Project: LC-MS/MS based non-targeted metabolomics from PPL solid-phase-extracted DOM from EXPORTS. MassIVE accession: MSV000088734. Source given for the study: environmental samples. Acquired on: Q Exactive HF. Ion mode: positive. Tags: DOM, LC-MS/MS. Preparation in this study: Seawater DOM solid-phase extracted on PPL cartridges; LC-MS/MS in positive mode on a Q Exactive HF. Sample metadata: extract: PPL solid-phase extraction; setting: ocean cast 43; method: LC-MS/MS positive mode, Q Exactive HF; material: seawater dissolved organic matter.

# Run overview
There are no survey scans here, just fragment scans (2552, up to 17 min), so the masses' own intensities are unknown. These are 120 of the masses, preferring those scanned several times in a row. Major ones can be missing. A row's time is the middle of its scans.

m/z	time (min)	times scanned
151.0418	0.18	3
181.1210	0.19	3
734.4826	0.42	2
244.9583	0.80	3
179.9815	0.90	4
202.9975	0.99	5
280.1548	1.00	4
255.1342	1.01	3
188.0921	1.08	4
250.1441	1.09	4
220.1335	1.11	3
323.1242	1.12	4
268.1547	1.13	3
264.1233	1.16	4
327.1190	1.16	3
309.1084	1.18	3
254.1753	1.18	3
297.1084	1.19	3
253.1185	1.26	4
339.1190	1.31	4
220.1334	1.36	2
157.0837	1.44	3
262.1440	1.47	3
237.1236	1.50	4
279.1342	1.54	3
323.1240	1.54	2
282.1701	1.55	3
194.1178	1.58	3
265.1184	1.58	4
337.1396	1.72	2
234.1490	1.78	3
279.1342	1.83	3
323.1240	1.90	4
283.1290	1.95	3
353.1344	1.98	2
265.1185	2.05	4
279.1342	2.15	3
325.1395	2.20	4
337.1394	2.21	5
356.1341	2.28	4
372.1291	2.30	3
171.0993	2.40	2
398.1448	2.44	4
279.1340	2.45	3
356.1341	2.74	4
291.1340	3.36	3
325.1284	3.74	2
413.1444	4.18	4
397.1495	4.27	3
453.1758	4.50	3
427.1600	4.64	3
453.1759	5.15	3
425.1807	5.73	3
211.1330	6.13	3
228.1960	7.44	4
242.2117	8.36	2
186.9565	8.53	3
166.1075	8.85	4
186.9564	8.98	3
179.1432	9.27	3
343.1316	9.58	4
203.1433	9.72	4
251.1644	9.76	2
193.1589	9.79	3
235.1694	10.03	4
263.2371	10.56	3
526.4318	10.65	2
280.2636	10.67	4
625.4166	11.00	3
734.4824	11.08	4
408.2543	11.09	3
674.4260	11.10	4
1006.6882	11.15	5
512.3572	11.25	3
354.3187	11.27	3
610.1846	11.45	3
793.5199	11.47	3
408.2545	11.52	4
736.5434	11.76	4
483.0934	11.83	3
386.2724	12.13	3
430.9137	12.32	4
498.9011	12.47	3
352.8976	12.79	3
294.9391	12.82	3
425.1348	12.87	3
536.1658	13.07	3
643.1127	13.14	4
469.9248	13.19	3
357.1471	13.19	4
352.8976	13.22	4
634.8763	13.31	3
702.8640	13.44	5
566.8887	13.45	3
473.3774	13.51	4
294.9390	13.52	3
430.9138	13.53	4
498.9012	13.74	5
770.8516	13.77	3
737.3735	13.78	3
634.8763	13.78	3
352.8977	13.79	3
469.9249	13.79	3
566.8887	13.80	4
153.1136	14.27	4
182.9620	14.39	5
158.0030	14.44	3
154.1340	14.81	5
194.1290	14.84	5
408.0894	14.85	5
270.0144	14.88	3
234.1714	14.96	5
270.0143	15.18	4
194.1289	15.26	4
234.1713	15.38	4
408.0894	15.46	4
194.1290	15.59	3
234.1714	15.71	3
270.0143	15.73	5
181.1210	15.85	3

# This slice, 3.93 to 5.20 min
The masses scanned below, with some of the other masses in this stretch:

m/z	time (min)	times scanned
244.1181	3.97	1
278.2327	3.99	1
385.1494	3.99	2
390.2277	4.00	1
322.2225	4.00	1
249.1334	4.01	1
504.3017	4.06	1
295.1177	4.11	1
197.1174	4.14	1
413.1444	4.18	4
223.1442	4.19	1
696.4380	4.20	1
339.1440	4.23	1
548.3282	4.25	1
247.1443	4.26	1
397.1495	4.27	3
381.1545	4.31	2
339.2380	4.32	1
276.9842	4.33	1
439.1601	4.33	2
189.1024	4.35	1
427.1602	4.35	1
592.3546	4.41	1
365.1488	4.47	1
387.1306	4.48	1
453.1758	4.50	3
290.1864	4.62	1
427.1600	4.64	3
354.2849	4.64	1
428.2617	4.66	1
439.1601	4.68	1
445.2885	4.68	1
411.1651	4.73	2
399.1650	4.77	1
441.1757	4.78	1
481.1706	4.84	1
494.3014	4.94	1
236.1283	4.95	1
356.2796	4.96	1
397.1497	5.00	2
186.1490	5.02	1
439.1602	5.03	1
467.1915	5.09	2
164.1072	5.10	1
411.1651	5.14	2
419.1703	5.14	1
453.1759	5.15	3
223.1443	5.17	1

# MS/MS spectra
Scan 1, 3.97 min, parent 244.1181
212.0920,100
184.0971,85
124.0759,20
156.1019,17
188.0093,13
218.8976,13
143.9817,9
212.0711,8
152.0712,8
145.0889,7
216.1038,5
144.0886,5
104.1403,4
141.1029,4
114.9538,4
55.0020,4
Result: Ion C11H18NO5+, likely [M+H]+ of C11H17NO5; structure open.

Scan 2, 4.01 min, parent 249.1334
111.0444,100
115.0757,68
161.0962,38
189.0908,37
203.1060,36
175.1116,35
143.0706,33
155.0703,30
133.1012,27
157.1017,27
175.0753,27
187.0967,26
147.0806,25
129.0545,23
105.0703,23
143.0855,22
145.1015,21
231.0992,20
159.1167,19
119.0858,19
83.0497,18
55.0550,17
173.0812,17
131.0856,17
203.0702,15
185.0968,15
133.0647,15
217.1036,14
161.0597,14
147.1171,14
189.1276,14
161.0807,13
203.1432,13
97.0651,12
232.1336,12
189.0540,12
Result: Ion C11H21O6+, likely [M+H]+ of C11H20O6; structure open.

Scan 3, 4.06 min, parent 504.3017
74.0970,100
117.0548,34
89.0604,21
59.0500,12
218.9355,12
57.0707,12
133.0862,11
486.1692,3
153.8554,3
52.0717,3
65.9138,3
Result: Assigned product ions: 117.0548 C5H9O3+, 89.0604 C4H9O2+, 59.0500 C3H7O+, 57.0707 C4H9+. The ion is C21H46NO12+.

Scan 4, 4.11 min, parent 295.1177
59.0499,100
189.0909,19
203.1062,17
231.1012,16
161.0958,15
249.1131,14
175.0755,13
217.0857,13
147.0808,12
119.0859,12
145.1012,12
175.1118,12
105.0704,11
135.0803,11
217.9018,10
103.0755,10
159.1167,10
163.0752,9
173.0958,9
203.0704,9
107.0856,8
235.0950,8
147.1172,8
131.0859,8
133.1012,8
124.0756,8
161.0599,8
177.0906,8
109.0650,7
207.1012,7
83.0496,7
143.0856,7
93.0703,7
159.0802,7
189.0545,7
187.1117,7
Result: Fragments: 189.0909 C12H13O2+, 59.0499 C3H7O+. Ion C15H19O6+, likely [M+H]+ of C15H18O6; structure open.
Chance of each structure for C15H18O6 [M+H]+: Merrilactone A, CC12OC3C4(C)C(=O)OCC4(C)C4(CC1O)OC(=O)CC324, p=0.10; none of these, p=0.90

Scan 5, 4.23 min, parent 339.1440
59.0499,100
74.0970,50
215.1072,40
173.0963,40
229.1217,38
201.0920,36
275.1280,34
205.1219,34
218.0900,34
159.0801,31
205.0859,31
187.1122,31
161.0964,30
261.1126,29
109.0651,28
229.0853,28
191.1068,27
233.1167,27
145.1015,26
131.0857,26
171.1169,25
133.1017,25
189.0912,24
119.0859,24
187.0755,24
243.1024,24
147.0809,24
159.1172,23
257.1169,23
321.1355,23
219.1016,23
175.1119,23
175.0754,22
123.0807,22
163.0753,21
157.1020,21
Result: Fragment formulas: 215.1072 C14H15O2+, 201.0920 C13H13O2+, 173.0963 C12H13O+, 59.0499 C3H7O+. Ion C17H23O7+, likely [M+H]+ of C17H22O7; structure open.

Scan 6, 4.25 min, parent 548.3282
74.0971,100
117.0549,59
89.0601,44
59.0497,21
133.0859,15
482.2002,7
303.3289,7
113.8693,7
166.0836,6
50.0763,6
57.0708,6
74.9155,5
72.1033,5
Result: Assigned product ions: 133.0859 C6H13O3+, 117.0549 C5H9O3+, 89.0601 C4H9O2+, 59.0497 C3H7O+. The ion is C23H50NO13+.

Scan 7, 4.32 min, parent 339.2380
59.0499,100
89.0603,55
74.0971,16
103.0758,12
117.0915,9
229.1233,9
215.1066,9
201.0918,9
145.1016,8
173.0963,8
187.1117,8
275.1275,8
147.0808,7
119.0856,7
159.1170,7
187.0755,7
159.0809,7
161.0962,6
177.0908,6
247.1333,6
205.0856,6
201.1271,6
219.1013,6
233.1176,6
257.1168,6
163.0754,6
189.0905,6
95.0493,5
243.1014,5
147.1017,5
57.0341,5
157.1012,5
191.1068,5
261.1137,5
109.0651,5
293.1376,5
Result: Ion C16H35O7+, likely [M+H]+ of C16H34O7; structure open. Likely class: Organooxygen compounds.

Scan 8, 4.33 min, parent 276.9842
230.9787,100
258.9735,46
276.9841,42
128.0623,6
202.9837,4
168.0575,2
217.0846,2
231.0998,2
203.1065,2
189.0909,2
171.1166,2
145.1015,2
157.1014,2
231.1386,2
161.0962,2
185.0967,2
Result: Likely inorganic or metal-containing ion.

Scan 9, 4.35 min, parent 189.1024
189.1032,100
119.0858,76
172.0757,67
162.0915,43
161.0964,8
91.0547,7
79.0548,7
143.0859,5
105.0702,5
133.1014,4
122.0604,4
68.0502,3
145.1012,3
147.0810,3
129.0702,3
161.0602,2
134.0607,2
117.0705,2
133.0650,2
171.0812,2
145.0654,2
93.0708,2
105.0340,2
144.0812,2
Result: The ion is C11H13N2O+.

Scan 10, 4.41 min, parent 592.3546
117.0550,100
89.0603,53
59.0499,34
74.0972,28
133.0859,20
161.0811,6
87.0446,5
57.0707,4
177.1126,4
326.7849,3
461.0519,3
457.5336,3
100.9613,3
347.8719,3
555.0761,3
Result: The ion is C25H54NO14+.

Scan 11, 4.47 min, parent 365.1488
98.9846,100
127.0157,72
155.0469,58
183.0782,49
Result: The ion is C12H31O8P2+.

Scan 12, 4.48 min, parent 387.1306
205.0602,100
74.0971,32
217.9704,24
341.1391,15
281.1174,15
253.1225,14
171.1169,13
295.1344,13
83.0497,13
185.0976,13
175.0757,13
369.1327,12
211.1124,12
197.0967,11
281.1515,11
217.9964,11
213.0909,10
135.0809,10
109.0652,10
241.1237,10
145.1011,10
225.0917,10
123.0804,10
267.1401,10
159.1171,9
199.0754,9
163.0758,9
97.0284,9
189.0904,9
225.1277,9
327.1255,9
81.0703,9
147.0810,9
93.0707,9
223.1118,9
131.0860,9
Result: The ion is C12H30NaO8P2+. This ion alone may not settle the call.

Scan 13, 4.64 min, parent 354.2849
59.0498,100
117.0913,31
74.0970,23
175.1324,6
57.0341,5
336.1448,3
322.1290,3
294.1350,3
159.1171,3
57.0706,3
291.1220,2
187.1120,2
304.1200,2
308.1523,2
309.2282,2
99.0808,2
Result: The ion is C17H40NO6+.

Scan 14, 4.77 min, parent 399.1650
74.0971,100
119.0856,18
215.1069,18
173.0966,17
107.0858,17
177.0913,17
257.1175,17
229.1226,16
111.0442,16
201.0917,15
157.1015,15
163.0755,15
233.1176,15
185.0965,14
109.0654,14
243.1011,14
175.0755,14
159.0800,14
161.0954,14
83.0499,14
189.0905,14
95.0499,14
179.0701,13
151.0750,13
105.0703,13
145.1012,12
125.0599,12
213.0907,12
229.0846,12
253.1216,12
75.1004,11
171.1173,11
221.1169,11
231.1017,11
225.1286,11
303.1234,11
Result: The ion is C19H27O9+. This ion alone may not settle the call.

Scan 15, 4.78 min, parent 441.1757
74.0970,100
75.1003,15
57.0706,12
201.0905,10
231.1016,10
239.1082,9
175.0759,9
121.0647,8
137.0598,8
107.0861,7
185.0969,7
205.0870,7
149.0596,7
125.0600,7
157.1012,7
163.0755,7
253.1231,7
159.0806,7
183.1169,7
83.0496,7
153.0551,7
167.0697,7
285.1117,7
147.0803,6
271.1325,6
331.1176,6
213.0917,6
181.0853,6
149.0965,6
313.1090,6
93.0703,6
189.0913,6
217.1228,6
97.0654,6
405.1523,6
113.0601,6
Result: Assigned ions: 239.1082 C16H15O2+, 231.1016 C14H15O3+, 175.0759 C11H11O2+, 137.0598 C8H9O2+, 121.0647 C8H9O+, 57.0706 C4H9+. Best ion formula, uncertain: C21H29O10+. Some main peaks are unassigned, so the spectrum may be mixed.

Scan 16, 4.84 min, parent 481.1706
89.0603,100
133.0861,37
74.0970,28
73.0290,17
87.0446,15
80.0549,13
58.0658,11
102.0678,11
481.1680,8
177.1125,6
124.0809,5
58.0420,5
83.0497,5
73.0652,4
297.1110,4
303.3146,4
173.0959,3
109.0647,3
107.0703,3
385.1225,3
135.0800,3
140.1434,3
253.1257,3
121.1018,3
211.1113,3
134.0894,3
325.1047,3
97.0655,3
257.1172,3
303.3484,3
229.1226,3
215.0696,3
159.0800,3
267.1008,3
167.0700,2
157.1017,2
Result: By mass alone: 133.0861 C6H13O3+, 89.0603 C4H9O2+, 87.0446 C4H7O2+, 74.0970 C4H12N+, 73.0290 C3H5O2+. Often a marker: 133.0861 (polyethylene glycol unit), 89.0603 (polyethylene glycol unit); isomers are possible. Formula: undetermined. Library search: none.

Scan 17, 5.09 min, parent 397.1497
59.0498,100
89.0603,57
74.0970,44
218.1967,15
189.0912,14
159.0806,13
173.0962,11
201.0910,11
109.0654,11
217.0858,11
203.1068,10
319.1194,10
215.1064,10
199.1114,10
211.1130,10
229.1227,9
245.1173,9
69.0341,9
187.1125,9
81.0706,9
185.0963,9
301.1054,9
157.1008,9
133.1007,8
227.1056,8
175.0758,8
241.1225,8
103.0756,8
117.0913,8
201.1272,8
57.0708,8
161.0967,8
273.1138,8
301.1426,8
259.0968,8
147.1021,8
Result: Ion C19H25O9+, likely [M+H]+ of C19H24O9; structure open.

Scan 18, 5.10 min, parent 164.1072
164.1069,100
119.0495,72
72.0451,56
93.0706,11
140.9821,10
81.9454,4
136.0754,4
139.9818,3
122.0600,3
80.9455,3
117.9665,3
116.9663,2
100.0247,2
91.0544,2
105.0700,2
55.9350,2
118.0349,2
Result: Ion C10H14NO+, likely [M+H]+ of C10H13NO; structure open.
Chance of each structure for C10H13NO [M+H]+: N,N,4-trimethylbenzamide, Cc1ccc(C(=O)N(C)C)cc1, p=0.09; n,n,3-trimethylbenzamide, Cc1cccc(C(=O)N(C)C)c1, p=0.08; N,N-dimethylcyclohepta-2,4,6-triene-1-carboxamide, CN(C)C(=O)C1C=CC=CC=C1, p=0.04; none of these, p=0.79

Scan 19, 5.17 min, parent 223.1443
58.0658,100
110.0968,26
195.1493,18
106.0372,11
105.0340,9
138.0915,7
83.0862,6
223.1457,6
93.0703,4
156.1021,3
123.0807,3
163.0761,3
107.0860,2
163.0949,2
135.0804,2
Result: The ion is C12H19N2O2+.

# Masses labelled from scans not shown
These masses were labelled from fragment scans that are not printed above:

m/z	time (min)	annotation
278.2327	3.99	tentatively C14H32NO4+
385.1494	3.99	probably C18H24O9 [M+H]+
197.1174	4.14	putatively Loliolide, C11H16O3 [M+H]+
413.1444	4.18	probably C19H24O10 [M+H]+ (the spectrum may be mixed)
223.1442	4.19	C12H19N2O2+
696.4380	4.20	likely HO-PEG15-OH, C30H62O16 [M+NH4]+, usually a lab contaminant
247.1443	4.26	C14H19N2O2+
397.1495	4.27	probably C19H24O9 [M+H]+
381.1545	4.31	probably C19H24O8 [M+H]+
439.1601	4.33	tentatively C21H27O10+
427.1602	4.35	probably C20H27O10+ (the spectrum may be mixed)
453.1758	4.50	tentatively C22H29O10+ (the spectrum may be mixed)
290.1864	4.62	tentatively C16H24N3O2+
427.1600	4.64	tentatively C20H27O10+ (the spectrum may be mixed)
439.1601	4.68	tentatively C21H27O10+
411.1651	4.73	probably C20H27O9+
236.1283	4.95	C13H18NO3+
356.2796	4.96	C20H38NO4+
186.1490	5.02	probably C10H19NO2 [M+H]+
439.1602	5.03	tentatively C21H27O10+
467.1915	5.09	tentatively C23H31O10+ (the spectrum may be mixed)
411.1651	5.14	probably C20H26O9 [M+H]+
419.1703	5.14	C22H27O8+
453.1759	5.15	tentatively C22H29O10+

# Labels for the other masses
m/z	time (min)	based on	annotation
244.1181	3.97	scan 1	probably C11H17NO5 [M+H]+
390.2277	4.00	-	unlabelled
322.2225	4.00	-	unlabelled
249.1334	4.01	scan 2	probably C11H20O6 [M+H]+
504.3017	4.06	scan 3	C21H46NO12+, in a PEG-type series, so probably a contaminant
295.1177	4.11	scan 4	probably C15H18O6 [M+H]+
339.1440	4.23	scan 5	probably C17H22O7 [M+H]+
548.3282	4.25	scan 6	C23H50NO13+, in a PEG-type series, so probably a contaminant
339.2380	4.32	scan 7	probably C16H34O7 [M+H]+
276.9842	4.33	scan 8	probably an inorganic or metal-containing ion
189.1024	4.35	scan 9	C11H13N2O+
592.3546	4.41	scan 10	C25H54NO14+, in a PEG-type series, so probably a contaminant
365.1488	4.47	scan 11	C12H31O8P2+
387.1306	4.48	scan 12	probably C12H30NaO8P2+
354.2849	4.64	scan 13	C17H40NO6+
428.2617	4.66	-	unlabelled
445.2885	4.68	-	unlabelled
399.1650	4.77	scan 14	probably C19H27O9+
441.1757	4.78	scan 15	tentatively C21H29O10+ (the spectrum may be mixed)
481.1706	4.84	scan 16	unlabelled
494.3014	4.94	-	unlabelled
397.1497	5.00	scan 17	probably C19H24O9 [M+H]+
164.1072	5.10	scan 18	probably C10H13NO [M+H]+
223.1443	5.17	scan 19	C12H19N2O2+